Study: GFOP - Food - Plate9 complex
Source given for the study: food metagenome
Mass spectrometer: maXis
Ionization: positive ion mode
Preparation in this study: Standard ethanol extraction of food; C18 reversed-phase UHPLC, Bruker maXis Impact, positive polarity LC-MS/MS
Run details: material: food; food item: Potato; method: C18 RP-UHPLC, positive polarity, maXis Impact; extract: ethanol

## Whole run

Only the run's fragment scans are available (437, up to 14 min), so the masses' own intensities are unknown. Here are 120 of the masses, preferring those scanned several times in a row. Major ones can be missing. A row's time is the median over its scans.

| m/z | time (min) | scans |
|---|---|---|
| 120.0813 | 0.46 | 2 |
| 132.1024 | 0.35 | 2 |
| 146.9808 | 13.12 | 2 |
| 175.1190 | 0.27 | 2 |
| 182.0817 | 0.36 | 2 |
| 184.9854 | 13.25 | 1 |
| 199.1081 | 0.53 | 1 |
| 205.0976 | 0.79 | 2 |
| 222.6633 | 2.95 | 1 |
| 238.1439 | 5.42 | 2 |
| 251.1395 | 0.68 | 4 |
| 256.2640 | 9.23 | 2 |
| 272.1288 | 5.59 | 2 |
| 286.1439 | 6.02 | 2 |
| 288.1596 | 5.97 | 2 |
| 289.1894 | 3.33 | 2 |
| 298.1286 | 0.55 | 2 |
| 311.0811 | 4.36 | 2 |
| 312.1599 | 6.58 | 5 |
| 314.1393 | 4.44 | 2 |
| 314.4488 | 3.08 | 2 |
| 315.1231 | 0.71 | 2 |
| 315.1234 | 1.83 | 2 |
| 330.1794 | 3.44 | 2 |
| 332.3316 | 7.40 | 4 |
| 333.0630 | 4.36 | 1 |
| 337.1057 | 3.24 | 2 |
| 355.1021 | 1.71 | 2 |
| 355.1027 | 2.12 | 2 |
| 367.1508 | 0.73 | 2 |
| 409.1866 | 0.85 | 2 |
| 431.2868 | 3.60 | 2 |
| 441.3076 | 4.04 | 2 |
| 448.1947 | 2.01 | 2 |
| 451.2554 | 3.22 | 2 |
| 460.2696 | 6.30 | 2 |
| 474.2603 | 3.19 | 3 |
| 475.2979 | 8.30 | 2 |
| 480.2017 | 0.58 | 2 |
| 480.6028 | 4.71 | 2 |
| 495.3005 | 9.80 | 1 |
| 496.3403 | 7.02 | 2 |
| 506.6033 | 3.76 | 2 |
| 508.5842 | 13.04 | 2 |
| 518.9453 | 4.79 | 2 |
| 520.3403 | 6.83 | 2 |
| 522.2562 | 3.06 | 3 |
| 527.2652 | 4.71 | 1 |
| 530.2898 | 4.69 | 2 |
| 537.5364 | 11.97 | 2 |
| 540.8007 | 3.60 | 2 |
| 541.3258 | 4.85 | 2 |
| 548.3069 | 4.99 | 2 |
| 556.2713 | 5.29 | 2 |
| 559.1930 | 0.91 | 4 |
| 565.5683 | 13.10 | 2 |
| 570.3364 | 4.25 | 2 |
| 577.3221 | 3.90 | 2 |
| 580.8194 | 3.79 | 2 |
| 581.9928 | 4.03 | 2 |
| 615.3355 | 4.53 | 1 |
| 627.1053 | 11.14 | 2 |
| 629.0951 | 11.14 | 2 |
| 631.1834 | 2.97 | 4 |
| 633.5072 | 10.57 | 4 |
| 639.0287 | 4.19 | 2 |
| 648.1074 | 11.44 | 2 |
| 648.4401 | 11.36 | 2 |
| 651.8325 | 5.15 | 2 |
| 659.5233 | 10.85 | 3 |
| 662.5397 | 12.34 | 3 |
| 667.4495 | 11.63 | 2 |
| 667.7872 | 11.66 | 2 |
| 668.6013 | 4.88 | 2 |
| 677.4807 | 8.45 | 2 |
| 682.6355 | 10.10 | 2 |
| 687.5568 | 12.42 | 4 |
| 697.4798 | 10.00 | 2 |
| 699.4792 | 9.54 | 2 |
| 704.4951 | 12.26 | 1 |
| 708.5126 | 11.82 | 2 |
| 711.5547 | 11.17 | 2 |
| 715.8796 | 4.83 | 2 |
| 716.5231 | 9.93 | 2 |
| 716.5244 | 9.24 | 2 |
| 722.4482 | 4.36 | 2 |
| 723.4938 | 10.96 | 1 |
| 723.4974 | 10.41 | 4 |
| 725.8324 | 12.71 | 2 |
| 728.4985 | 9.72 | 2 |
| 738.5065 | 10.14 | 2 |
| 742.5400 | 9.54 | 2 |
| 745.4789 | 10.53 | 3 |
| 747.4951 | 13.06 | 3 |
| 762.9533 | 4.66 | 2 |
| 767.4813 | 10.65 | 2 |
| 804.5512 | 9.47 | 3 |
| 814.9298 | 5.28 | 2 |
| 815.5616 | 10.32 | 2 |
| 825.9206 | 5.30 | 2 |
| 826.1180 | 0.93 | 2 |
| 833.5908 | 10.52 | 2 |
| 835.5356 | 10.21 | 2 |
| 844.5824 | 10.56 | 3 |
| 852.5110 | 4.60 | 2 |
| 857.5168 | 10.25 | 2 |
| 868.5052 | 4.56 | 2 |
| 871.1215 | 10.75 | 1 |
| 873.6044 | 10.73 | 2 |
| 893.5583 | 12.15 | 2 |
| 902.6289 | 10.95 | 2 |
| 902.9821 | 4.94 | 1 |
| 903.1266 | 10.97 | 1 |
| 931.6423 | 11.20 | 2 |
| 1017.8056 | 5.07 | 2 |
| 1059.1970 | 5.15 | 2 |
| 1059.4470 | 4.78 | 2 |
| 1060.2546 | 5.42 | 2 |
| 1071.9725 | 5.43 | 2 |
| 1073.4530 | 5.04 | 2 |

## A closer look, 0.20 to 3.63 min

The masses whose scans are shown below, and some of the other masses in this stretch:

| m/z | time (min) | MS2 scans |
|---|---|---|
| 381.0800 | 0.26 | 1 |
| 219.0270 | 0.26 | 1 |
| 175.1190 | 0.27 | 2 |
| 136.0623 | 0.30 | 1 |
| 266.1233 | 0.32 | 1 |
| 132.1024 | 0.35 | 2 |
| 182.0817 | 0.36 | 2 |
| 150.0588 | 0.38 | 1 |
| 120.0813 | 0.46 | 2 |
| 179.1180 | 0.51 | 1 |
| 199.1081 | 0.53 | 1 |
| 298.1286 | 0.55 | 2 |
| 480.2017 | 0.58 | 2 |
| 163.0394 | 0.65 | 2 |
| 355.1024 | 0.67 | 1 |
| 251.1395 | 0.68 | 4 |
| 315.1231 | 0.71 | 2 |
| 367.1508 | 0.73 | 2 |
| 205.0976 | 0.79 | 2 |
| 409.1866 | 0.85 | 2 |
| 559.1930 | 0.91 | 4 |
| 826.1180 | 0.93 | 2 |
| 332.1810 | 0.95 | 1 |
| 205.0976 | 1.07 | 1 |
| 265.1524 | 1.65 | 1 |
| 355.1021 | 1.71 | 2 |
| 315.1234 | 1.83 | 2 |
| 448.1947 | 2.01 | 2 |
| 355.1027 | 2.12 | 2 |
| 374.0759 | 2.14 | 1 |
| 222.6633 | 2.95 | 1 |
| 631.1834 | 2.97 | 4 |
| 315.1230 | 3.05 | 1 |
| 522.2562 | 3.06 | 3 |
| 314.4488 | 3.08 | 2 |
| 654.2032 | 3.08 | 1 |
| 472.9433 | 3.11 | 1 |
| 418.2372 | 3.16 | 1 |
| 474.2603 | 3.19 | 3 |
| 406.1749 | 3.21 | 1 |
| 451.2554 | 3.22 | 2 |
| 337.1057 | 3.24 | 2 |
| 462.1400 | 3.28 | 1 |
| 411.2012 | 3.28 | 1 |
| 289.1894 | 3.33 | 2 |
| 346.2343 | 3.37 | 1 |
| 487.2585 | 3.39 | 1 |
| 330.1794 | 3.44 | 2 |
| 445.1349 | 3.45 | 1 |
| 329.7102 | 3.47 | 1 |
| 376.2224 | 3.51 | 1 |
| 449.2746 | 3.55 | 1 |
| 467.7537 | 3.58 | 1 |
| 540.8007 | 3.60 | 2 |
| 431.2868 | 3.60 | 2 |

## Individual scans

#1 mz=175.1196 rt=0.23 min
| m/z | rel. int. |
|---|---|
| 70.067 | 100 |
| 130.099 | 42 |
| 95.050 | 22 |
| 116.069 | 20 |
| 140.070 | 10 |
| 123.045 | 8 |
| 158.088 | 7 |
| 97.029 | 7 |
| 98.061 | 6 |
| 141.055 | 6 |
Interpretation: Tentatively Arginine, NC(N)=NCCCC(N)C(=O)O (C6H14N4O2, [M+H]+). Much of the strong signal is not assigned to this ion.

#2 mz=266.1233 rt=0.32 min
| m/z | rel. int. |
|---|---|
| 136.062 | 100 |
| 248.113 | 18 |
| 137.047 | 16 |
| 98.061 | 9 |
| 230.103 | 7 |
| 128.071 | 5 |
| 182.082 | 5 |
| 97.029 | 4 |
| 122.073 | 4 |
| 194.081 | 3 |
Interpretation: C10H20NO7+; most likely C10H19NO7 as [M+H]+. No structure assigned. Much of the strong signal is not assigned to this ion.

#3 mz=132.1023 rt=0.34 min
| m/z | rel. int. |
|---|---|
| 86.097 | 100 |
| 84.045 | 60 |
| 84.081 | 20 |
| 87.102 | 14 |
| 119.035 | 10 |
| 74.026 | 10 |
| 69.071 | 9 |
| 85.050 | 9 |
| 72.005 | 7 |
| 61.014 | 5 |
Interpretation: C6H14NO2+; most likely C6H13NO2 as [M+H]+. No structure assigned. This scan alone may not settle the call.
Structure candidates for C6H13NO2 [M+H]+, most likely first: Isoleucine, CCC(C)C(N)C(=O)O, p=14% | Leucine, CC(C)CC(N)C(=O)O, p=6% | Norleucine, CCCCC(N)C(=O)O, p=4% | other, p=76%
Peak formulas, by exact mass: m/z 69.071 C5H9+ (loss of CH5NO2) | m/z 84.045 C4H6NO+ | m/z 84.081 C5H10N+ (loss of CH4O2) | m/z 86.097 C5H12N+ (loss of CH2O2)

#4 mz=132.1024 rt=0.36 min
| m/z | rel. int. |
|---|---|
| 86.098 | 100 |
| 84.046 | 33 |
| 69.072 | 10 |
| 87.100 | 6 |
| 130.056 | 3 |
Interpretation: Ion formula C6H14NO2+; adduct and structure open. This scan alone may not settle the call.

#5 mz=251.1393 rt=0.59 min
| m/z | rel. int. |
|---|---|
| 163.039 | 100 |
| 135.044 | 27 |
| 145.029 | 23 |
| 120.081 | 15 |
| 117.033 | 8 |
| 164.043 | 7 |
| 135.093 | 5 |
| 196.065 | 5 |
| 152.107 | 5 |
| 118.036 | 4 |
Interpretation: [M+H]+ of C13H18N2O3, probably Caffeoyl putrescin, NCCCCNC(=O)C=Cc1ccc(O)c(O)c1.
Structure candidates for C13H18N2O3 [M+H]+, most likely first: Caffeoyl putrescin, NCCCCNC(=O)C=Cc1ccc(O)c(O)c1, p=86% | other, p=14%
Peak formulas, by exact mass: m/z 117.033 C8H5O+ | m/z 120.081 C8H10N+ | m/z 135.044 C8H7O2+ (piece *C=Cc1ccc(O)c(O)c1) | m/z 152.107 C9H14NO+ (loss of C4H5NO2) | m/z 163.039 C9H7O3+ caffeoyl acylium

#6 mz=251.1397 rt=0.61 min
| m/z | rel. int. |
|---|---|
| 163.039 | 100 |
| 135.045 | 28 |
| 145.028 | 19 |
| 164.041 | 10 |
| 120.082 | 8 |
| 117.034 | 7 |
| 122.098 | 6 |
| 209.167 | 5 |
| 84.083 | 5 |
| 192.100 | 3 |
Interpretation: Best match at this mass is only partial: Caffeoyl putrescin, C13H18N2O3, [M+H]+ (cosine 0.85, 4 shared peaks). Formula candidates: C13H19N2O3+, score 0.42.

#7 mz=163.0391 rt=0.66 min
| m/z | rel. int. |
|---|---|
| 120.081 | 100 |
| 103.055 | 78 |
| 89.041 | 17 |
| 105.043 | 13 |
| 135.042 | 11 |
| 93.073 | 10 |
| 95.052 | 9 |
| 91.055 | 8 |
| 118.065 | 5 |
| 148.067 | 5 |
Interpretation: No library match. Formula: undetermined. Low-mass fragments fit 103.055 C8H7+, 91.055 C7H7+.

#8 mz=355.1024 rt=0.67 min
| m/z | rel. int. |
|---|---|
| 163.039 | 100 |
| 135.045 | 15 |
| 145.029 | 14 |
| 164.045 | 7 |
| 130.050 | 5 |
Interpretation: [M+H]+ of C16H18O9, probably Chlorogenic Acid, O=C(C=Cc1ccc(O)c(O)c1)OC1CC(O)(C(=O)O)CC(O)C1O.
Structure candidates for C16H18O9 [M+H]+, most likely first: Chlorogenic Acid, O=C(C=Cc1ccc(O)c(O)c1)OC1CC(O)(C(=O)O)CC(O)C1O, p=86% | Cryptochlorogenic acid, O=C(C=Cc1ccc(O)c(O)c1)OC1C(O)CC(O)(C(=O)O)CC1O, p=4% | other, p=10%
Peak formulas, by exact mass: m/z 135.045 C8H7O2+ (piece *C=Cc1ccc(O)c(O)c1) | m/z 145.029 C9H5O2+ | m/z 163.039 C9H7O3+ caffeoyl acylium

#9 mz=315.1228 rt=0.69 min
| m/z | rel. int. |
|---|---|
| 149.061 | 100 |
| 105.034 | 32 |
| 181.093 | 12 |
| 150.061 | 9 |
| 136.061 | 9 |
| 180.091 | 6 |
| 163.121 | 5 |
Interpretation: [M+H]+ of C18H18O5; probably Diethylene glycol dibenzoate, O=C(OCCOCCOC(=O)c1ccccc1)c1ccccc1 or a near isomer.
Structure candidates for C18H18O5 [M+H]+, most likely first: Diethylene glycol dibenzoate, O=C(OCCOCCOC(=O)c1ccccc1)c1ccccc1, p=41% | other, p=59%
Peak formulas, by exact mass: m/z 105.034 C7H5O+ | m/z 149.061 C9H9O2+

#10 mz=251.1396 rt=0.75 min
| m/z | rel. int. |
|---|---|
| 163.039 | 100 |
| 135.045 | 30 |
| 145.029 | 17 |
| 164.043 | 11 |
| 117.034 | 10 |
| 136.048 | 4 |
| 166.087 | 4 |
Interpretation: [M+H]+ of C13H18N2O3, probably Caffeoyl putrescin, NCCCCNC(=O)C=Cc1ccc(O)c(O)c1.
Structure candidates for C13H18N2O3 [M+H]+, most likely first: Caffeoyl putrescin, NCCCCNC(=O)C=Cc1ccc(O)c(O)c1, p=88% | other, p=12%
Peak formulas, by exact mass: m/z 117.034 C8H5O+ | m/z 135.045 C8H7O2+ (piece *C=Cc1ccc(O)c(O)c1) | m/z 163.039 C9H7O3+ caffeoyl acylium

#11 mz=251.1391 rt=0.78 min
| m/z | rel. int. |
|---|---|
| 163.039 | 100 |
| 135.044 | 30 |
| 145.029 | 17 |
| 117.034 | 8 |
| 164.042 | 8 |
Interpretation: [M+H]+ of C13H18N2O3, probably Caffeoyl putrescin, NCCCCNC(=O)C=Cc1ccc(O)c(O)c1. Likely class: Cinnamic acids and derivatives.
Structure candidates for C13H18N2O3 [M+H]+, most likely first: Caffeoyl putrescin, NCCCCNC(=O)C=Cc1ccc(O)c(O)c1, p=88% | other, p=12%
Peak formulas, by exact mass: m/z 117.034 C8H5O+ | m/z 135.044 C8H7O2+ (piece *C=Cc1ccc(O)c(O)c1) | m/z 163.039 C9H7O3+ caffeoyl acylium

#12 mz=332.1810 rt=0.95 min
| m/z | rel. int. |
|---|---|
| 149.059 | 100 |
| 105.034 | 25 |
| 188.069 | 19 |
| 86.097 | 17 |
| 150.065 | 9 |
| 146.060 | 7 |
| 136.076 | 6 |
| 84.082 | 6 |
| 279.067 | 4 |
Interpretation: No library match. Formula: undetermined. Low-mass fragments fit 136.076 C8H10NO+, 86.097 C5H12N+, 84.082 C5H10N+. Possible markers: 86.097 (leucine or isoleucine immonium).

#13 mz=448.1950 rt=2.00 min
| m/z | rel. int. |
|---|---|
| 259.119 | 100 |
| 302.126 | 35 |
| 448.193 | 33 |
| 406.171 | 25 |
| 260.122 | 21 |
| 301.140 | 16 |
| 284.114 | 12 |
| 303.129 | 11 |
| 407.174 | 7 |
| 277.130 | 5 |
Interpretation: Tentatively NC1=NC2NCC(CNc3ccc(C(=O)NC(CCC(=O)O)C(=O)O)cc3)NC2C(=O)N1 (C19H25N7O6, [M+H]+). Likely class: Carboxylic acids and derivatives.
Structure candidates for C19H25N7O6 [M+H]+, most likely first: NC1=NC2NCC(CNc3ccc(C(=O)NC(CCC(=O)O)C(=O)O)cc3)NC2C(=O)N1, p=57% | other, p=43%
Peak formulas, by exact mass: m/z 277.130 C13H17N4O3+ | m/z 284.114 C13H18NO6+ | m/z 301.140 C13H21N2O6+ | m/z 302.126 C14H16N5O3+ | m/z 448.193 precursor

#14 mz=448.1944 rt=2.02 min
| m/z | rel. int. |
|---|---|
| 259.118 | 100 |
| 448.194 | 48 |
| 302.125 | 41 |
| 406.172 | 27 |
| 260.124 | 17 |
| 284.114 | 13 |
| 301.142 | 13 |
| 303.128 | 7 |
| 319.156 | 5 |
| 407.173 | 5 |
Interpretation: Tentatively NC1=NC2NCC(CNc3ccc(C(=O)NC(CCC(=O)O)C(=O)O)cc3)NC2C(=O)N1 (C19H25N7O6, [M+H]+).
Structure candidates for C19H25N7O6 [M+H]+, most likely first: NC1=NC2NCC(CNc3ccc(C(=O)NC(CCC(=O)O)C(=O)O)cc3)NC2C(=O)N1, p=60% | other, p=40%
Peak formulas, by exact mass: m/z 259.118 C12H19O6+ | m/z 301.142 C14H17N6O2+ | m/z 302.125 C14H16N5O3+ | m/z 406.172 C18H24N5O6+ (loss of CH2N2) | m/z 448.194 precursor

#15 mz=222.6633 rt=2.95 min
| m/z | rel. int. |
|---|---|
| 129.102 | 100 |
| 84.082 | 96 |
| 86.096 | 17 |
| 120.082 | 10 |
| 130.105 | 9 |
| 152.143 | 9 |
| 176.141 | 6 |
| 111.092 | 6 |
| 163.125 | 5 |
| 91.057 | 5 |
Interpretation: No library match. Formula: undetermined.

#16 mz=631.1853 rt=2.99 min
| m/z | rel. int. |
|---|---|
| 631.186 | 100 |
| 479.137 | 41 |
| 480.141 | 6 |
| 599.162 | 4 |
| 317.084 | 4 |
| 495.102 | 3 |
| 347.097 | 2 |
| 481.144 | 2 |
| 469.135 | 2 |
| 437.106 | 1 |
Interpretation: C25H36NaO17+; most likely C25H36O17 as [M+Na]+. No structure assigned.
Peak formulas, by exact mass: m/z 317.084 C11H18NaO9+ | m/z 479.137 C17H28NaO14+ | m/z 495.102 C18H23O16+ | m/z 599.162 C24H32NaO16+ (loss of CH4O) | m/z 631.186 precursor

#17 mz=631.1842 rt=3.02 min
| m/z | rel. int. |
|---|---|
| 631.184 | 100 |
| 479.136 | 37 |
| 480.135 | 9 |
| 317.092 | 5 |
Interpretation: Ion formula C25H36NaO17+; adduct and structure open. This scan alone may not settle the call.

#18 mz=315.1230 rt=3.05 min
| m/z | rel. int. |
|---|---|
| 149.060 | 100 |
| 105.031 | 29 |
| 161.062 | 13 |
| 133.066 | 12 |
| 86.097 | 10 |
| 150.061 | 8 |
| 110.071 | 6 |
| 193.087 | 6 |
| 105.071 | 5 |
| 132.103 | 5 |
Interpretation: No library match. Formula: undetermined. Low-mass fragments fit 105.071 C8H9+, 86.097 C5H12N+.

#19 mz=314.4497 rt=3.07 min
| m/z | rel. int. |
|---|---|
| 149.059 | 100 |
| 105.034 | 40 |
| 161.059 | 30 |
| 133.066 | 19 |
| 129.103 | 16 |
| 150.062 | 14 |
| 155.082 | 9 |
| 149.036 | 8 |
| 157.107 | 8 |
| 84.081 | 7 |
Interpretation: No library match. Formula: undetermined. Low-mass fragments fit 84.081 C5H10N+.

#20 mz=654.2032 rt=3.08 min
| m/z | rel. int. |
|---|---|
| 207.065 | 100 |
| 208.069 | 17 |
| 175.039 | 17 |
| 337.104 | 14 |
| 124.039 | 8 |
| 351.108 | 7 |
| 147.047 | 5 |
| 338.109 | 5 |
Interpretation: Best ion formula, uncertain: C29H36NO16+.
Peak formulas, by exact mass: m/z 124.039 C6H6NO2+ | m/z 175.039 C10H7O3+ | m/z 207.065 C11H11O4+ | m/z 351.108 C17H19O8+

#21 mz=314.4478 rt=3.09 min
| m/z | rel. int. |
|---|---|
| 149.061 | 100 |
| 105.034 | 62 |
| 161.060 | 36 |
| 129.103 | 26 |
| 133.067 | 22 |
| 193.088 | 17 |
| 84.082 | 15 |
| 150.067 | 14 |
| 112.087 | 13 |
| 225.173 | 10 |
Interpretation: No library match. Formula: undetermined. Low-mass fragments fit 112.087 C5H10N3+.

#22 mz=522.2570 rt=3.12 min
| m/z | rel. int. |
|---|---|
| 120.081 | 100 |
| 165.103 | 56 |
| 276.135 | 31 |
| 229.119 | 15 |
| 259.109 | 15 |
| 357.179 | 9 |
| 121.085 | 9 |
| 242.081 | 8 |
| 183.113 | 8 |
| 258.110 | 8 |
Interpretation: C24H36N5O8+; most likely C24H35N5O8 as [M+H]+. No structure assigned.
Structure candidates for C24H35N5O8 [M+H]+, most likely first: CC(C)C(NC(=O)C(CCC(=O)O)NC(=O)C(CCC(N)=O)NC(=O)C(N)Cc1ccccc1)C(=O)O (in silico), p=21% | other, p=79%
Peak formulas, by exact mass: m/z 120.081 C8H10N+ | m/z 165.103 C9H13N2O+ | m/z 183.113 C9H15N2O2+ | m/z 229.119 C10H17N2O4+ | m/z 258.110 C10H16N3O5+ | m/z 259.109 C14H15N2O3+ | m/z 276.135 C14H18N3O3+

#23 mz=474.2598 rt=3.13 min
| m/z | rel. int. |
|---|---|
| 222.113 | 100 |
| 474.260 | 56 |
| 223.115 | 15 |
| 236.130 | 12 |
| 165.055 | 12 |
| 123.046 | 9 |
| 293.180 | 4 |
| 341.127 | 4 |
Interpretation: [M+H]+ of C25H35N3O6, probably Di-dihydrocaffeoyl spermidine, O=C(CCc1ccc(O)c(O)c1)NCCCCNCCCNC(=O)CCc1ccc(O)c(O)c1.
Structure candidates for C25H35N3O6 [M+H]+, most likely first: Di-dihydrocaffeoyl spermidine, O=C(CCc1ccc(O)c(O)c1)NCCCCNCCCNC(=O)CCc1ccc(O)c(O)c1, p=79% | NCCCCN(CCCNC(=O)CCc1ccc(O)c(O)c1)C(=O)CCc1ccc(O)c(O)c1, p=6% | NCCCNCCCCN(C(=O)CCc1ccc(O)c(O)c1)C(=O)CCc1ccc(O)c(O)c1, p=3% | NCCCN(CCCCNC(=O)CCc1ccc(O)c(O)c1)C(=O)CCc1ccc(O)c(O)c1, p=3% | other, p=9%
Peak formulas, by exact mass: m/z 165.055 C9H9O3+ (piece *C(=O)CCc1ccc(O)c(O)c1) | m/z 222.113 C12H16NO3+ (piece *CCCNC(=O)CCc1ccc(O)c(O)c1) | m/z 236.130 C13H18NO3+ (piece *CCCCNC(=O)CCc1ccc(O)c(O)c1) | m/z 474.260 precursor

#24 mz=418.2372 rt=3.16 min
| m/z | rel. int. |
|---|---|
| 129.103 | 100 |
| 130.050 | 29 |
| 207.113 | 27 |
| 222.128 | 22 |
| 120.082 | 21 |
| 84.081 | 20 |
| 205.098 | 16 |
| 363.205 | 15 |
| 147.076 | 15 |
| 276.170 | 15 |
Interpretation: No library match. Formula: undetermined. Low-mass fragments fit 147.076 C5H11N2O3+, 130.050 C5H8NO3+, 129.103 C6H13N2O+, 120.082 C8H10N+, 84.081 C5H10N+. Possible markers: 120.082 (phenylalanine immonium), 84.081 (lysine or pipecolate immonium).

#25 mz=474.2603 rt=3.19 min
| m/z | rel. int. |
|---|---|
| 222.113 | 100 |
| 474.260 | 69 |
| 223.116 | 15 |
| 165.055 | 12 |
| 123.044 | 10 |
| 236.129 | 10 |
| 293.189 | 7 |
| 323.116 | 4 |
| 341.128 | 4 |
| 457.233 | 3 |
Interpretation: [M+H]+ of C25H35N3O6, probably Di-dihydrocaffeoyl spermidine, O=C(CCc1ccc(O)c(O)c1)NCCCCNCCCNC(=O)CCc1ccc(O)c(O)c1.
Structure candidates for C25H35N3O6 [M+H]+, most likely first: Di-dihydrocaffeoyl spermidine, O=C(CCc1ccc(O)c(O)c1)NCCCCNCCCNC(=O)CCc1ccc(O)c(O)c1, p=79% | NCCCCN(CCCNC(=O)CCc1ccc(O)c(O)c1)C(=O)CCc1ccc(O)c(O)c1, p=6% | NCCCNCCCCN(C(=O)CCc1ccc(O)c(O)c1)C(=O)CCc1ccc(O)c(O)c1, p=3% | NCCCN(CCCCNC(=O)CCc1ccc(O)c(O)c1)C(=O)CCc1ccc(O)c(O)c1, p=3% | other, p=9%
Peak formulas, by exact mass: m/z 123.044 C7H7O2+ (piece *Cc1ccc(O)c(O)c1) | m/z 165.055 C9H9O3+ (piece *C(=O)CCc1ccc(O)c(O)c1) | m/z 222.113 C12H16NO3+ (piece *CCCNC(=O)CCc1ccc(O)c(O)c1) | m/z 236.129 C13H18NO3+ (piece *CCCCNC(=O)CCc1ccc(O)c(O)c1) | m/z 474.260 precursor

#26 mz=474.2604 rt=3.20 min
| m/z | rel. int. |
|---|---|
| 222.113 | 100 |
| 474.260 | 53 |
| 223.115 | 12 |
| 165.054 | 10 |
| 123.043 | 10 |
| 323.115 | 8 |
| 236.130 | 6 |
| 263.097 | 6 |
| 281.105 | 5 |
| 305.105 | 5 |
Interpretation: [M+H]+ of C25H35N3O6, probably Di-dihydrocaffeoyl spermidine, O=C(CCc1ccc(O)c(O)c1)NCCCCNCCCNC(=O)CCc1ccc(O)c(O)c1.
Structure candidates for C25H35N3O6 [M+H]+, most likely first: Di-dihydrocaffeoyl spermidine, O=C(CCc1ccc(O)c(O)c1)NCCCCNCCCNC(=O)CCc1ccc(O)c(O)c1, p=78% | NCCCCN(CCCNC(=O)CCc1ccc(O)c(O)c1)C(=O)CCc1ccc(O)c(O)c1, p=6% | NCCCNCCCCN(C(=O)CCc1ccc(O)c(O)c1)C(=O)CCc1ccc(O)c(O)c1, p=3% | NCCCN(CCCCNC(=O)CCc1ccc(O)c(O)c1)C(=O)CCc1ccc(O)c(O)c1, p=3% | other, p=10%
Peak formulas, by exact mass: m/z 123.043 C5H5N3O+• | m/z 165.054 C9H9O3+ (piece *C(=O)CCc1ccc(O)c(O)c1) | m/z 222.113 C12H16NO3+ (piece *CCCNC(=O)CCc1ccc(O)c(O)c1) | m/z 474.260 precursor

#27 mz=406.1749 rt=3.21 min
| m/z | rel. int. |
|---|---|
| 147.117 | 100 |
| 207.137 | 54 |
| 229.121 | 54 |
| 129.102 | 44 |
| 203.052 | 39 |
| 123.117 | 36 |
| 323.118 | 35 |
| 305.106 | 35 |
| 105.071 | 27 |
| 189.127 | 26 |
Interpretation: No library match. Formula: undetermined. Low-mass fragments fit 147.117 C11H15+, 123.117 C9H15+, 105.071 C8H9+.

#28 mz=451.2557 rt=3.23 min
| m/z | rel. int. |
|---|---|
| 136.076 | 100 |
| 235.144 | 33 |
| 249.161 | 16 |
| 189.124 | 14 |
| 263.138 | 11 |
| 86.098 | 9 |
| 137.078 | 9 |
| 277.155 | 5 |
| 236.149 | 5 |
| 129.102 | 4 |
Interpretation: C22H35N4O6+; most likely C22H34N4O6 as [M+H]+. No structure assigned.
Peak formulas, by exact mass: m/z 136.076 C8H10NO+ | m/z 189.124 C8H17N2O3+ | m/z 235.144 C13H19N2O2+ | m/z 249.161 C14H21N2O2+ | m/z 277.155 C15H21N2O3+

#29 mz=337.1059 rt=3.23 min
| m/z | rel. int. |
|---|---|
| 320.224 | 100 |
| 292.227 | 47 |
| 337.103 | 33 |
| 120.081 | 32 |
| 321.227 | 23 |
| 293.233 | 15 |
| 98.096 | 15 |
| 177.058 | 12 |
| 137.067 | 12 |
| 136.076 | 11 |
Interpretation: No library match. Formula: undetermined. Low-mass fragments fit 120.081 C8H10N+. Possible markers: 120.081 (phenylalanine immonium).

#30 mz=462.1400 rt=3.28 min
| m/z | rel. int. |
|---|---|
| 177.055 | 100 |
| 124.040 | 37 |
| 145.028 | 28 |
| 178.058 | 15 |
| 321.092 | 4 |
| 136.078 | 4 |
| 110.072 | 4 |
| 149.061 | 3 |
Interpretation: C22H24NO10+; most likely C22H23NO10 as [M+H]+. No structure assigned. Likely class: Cinnamic acids and derivatives.
Structure candidates for C22H23NO10 [M+H]+, most likely first: COc1cc(C=CC(=O)OCC2OC(OC(=O)c3cccnc3)C(O)C(O)C2O)ccc1O (in silico), p=10% | COc1cc(C=CC(=O)OCC2OC([n+]3cccc(C(=O)[O-])c3)C(O)C(O)C2O)ccc1O (in silico), p=6% | other, p=84%
Peak formulas, by exact mass: m/z 124.040 C6H6NO2+ | m/z 145.028 C9H5O2+ | m/z 177.055 C10H9O3+

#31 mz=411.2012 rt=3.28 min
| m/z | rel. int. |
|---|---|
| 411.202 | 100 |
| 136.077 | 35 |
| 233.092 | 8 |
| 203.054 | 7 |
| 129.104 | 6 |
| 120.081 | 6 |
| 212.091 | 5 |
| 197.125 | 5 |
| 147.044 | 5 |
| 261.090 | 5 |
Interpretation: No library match. Formula: undetermined. Low-mass fragments fit 136.077 C8H10NO+, 120.081 C8H10N+. Possible markers: 136.077 (tyrosine immonium), 120.081 (phenylalanine immonium).

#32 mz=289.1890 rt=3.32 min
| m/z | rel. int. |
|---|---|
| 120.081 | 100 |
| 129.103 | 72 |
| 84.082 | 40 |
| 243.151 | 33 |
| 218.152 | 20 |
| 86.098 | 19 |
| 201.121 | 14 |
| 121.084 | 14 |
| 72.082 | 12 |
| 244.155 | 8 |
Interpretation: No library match. Formula: undetermined. Low-mass fragments fit 129.103 C6H13N2O+, 120.081 C8H10N+, 84.082 C5H10N+. Possible markers: 120.081 (phenylalanine immonium), 84.082 (lysine or pipecolate immonium).

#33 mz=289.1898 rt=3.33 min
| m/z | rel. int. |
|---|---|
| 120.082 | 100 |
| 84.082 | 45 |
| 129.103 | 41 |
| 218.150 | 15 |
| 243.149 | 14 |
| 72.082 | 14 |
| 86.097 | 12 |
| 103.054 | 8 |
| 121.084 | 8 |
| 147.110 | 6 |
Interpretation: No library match. Formula: undetermined. Precursor loses C2H6O to 243.149. Low-mass fragments fit 129.103 C6H13N2O+, 120.082 C8H10N+, 103.054 C8H7+, 86.097 C5H12N+, 84.082 C5H10N+. Possible markers: 120.082 (phenylalanine immonium), 84.082 (lysine or pipecolate immonium).

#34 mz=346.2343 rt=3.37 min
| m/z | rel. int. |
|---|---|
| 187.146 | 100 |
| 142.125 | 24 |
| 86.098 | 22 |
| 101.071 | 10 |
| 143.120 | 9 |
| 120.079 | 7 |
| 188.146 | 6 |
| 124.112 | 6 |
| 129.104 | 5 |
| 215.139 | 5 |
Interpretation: Best ion formula, uncertain: C16H32N3O5+. The call may need more than this one scan.
Peak formulas, by exact mass: m/z 101.071 C4H9N2O+ | m/z 124.112 C8H14N+ | m/z 187.146 C9H19N2O2+ | m/z 215.139 C10H19N2O3+

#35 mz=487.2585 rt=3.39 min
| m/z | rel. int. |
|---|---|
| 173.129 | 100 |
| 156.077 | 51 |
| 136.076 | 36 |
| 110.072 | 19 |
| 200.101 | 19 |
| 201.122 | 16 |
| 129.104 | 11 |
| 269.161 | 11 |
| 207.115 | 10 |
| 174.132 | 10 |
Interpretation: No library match. Formula: undetermined. Low-mass fragments fit 173.129 C8H17N2O2+, 156.077 C6H10N3O2+.

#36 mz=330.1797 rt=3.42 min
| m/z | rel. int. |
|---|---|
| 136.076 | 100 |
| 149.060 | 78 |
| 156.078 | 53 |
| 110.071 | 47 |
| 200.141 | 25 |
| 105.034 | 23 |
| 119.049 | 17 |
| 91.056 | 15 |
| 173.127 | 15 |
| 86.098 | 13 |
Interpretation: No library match. Formula: undetermined. Low-mass fragments fit 136.076 C8H10NO+, 110.071 C5H8N3+. Possible markers: 136.076 (tyrosine immonium), 110.071 (histidine immonium).

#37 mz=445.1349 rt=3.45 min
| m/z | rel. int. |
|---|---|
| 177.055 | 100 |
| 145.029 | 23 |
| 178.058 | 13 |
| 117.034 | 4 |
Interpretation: C19H25O12+; most likely C19H24O12 as [M+H]+. No structure assigned.
Peak formulas, by exact mass: m/z 117.034 C8H5O+ | m/z 145.029 C9H5O2+ | m/z 177.055 C10H9O3+

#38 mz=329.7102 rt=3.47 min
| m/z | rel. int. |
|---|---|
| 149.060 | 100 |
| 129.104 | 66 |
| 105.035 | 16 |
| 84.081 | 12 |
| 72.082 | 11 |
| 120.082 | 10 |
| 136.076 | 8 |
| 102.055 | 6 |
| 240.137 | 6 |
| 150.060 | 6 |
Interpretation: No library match. Formula: undetermined. Low-mass fragments fit 120.082 C8H10N+, 102.055 C4H8NO2+, 84.081 C5H10N+.

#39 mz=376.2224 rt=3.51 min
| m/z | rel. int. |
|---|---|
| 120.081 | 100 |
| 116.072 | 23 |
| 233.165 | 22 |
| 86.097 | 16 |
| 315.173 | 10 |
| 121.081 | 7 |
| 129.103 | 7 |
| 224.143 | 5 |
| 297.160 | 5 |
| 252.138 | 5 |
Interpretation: Tentatively Leu-Phe-Pro, CC(C)CC(N)C(=O)NC(Cc1ccccc1)C(=O)N1CCCC1C(=O)O or a related isomer (C20H29N3O4, [M+H]+).
Structure candidates for C20H29N3O4 [M+H]+, most likely first: Leu-Phe-Pro, CC(C)CC(N)C(=O)NC(Cc1ccccc1)C(=O)N1CCCC1C(=O)O, p=25% | Ile-Phe-Pro, CCC(C)C(N)C(=O)NC(Cc1ccccc1)C(=O)N1CCCC1C(=O)O, p=9% | Phe-Leu-Pro, CC(C)CC(NC(=O)C(N)Cc1ccccc1)C(=O)N1CCCC1C(=O)O, p=4% | Phe-Ile-Pro, CCC(C)C(NC(=O)C(N)Cc1ccccc1)C(=O)N1CCCC1C(=O)O, p=4% | other, p=58%
Peak formulas, by exact mass: m/z 86.097 C5H12N+ | m/z 116.072 C5H10NO2+ | m/z 120.081 C8H10N+ | m/z 129.103 C6H13N2O+ | m/z 233.165 C14H21N2O+ | m/z 252.138 C17H18NO+ | m/z 297.160 C18H21N2O2+ | m/z 315.173 C18H23N2O3+ (loss of C2H7NO)

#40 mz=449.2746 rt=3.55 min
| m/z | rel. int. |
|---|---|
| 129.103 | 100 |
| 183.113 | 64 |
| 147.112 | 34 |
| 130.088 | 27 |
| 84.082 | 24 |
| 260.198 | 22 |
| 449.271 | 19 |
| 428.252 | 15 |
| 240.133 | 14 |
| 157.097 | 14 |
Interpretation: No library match. Formula: undetermined. Low-mass fragments fit 129.103 C6H13N2O+, 84.082 C5H10N+. Possible markers: 84.082 (lysine or pipecolate immonium).

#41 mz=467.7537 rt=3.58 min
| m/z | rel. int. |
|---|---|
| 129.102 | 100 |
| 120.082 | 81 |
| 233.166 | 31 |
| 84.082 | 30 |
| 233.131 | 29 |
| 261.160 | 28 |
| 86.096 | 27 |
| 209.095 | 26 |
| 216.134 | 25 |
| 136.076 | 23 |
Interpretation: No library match. Formula: undetermined. Low-mass fragments fit 120.082 C8H10N+, 86.096 C5H12N+. Possible markers: 120.082 (phenylalanine immonium), 86.096 (leucine or isoleucine immonium).

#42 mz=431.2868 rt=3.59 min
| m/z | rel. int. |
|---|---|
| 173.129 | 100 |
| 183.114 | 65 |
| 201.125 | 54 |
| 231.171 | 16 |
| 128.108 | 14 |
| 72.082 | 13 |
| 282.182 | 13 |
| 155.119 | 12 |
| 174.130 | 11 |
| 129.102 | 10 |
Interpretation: C20H39N4O6+; most likely C20H38N4O6 as [M+H]+. No structure assigned.
Peak formulas, by exact mass: m/z 128.108 C7H14NO+ | m/z 129.102 C6H13N2O+ | m/z 155.119 C8H15N2O+ | m/z 173.129 C8H17N2O2+ | m/z 183.114 C9H15N2O2+ | m/z 201.125 C9H17N2O3+ | m/z 231.171 C11H23N2O3+ | m/z 282.182 C14H24N3O3+

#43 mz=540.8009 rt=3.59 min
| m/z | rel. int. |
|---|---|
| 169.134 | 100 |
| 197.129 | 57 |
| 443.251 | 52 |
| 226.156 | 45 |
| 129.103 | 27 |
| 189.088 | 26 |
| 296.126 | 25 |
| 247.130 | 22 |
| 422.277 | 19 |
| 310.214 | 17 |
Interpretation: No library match. Formula: undetermined. Low-mass fragments fit 129.103 C6H13N2O+.

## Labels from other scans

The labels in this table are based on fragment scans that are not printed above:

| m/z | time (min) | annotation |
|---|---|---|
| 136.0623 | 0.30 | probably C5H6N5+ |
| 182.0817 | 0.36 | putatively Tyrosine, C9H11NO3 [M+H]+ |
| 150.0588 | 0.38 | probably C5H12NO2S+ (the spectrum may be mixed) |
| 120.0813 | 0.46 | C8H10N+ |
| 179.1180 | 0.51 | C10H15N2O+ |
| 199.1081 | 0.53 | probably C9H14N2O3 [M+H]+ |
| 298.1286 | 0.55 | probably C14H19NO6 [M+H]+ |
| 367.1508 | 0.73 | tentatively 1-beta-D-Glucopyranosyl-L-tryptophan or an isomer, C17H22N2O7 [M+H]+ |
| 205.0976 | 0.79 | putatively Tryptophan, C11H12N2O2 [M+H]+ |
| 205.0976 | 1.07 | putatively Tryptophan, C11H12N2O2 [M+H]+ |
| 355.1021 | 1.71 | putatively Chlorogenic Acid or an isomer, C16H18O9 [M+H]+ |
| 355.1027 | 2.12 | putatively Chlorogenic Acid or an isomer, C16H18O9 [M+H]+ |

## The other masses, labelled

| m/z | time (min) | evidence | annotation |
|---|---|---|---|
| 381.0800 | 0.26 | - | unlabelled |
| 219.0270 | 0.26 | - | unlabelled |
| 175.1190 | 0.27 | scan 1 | tentatively Arginine, C6H14N4O2 [M+H]+ (the spectrum may be mixed) |
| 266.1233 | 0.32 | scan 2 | probably C10H19NO7 [M+H]+ (the spectrum may be mixed) |
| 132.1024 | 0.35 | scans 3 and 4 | probably C6H13NO2 [M+H]+ |
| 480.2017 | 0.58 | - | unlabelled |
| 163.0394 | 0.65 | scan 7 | unlabelled |
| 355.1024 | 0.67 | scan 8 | likely Chlorogenic Acid, C16H18O9 [M+H]+ |
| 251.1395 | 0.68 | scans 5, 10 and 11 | likely Caffeoyl putrescin, C13H18N2O3 [M+H]+ |
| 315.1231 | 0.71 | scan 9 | likely Diethylene glycol dibenzoate or an isomer, C18H18O5 [M+H]+, usually a lab contaminant |
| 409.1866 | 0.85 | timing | probably [2M+H]+ of the molecule that gives 205.0976 (putatively Tryptophan) |
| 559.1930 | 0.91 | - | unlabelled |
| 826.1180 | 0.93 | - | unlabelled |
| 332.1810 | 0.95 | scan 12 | unlabelled |
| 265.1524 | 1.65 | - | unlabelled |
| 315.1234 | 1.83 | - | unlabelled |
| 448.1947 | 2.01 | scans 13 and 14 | tentatively NC1=NC2NCC(CNc3ccc(C(=O)NC(CCC(=O)O)C(=O)O)cc3)NC2C(=O)N1, C19H25N7O6 [M+H]+ |
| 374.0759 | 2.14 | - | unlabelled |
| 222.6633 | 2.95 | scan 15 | unlabelled |
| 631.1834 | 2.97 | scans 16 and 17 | probably C25H36O17 [M+Na]+ |
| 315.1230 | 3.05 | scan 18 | unlabelled |
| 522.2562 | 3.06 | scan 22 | probably C24H35N5O8 [M+H]+ |
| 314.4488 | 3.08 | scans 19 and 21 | unlabelled |
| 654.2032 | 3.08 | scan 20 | tentatively C29H36NO16+ |
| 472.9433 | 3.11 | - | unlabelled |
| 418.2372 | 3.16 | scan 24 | unlabelled |
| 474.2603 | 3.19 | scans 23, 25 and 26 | likely Di-dihydrocaffeoyl spermidine, C25H35N3O6 [M+H]+ |
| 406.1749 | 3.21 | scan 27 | unlabelled |
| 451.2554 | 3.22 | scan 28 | probably C22H34N4O6 [M+H]+ |
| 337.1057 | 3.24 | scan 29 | unlabelled |
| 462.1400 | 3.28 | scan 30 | probably C22H23NO10 [M+H]+ |
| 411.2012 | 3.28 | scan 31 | unlabelled |
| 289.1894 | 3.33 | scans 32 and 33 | unlabelled |
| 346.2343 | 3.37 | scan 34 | tentatively C16H32N3O5+ |
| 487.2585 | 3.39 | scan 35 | unlabelled |
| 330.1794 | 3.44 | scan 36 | unlabelled |
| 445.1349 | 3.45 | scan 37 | probably C19H24O12 [M+H]+ |
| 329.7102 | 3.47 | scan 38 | unlabelled |
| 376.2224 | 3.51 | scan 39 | tentatively Leu-Phe-Pro or an isomer, C20H29N3O4 [M+H]+ |
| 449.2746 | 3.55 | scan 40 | unlabelled |
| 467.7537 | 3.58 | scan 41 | unlabelled |
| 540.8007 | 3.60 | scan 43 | unlabelled |
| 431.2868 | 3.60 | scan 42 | probably C20H38N4O6 [M+H]+ |

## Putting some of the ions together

- At 0.79 min, 2 masses probably come from one molecule, putatively Tryptophan (C11H12N2O2): 205.0976 [M+H]+ and 409.1866 [2M+H]+.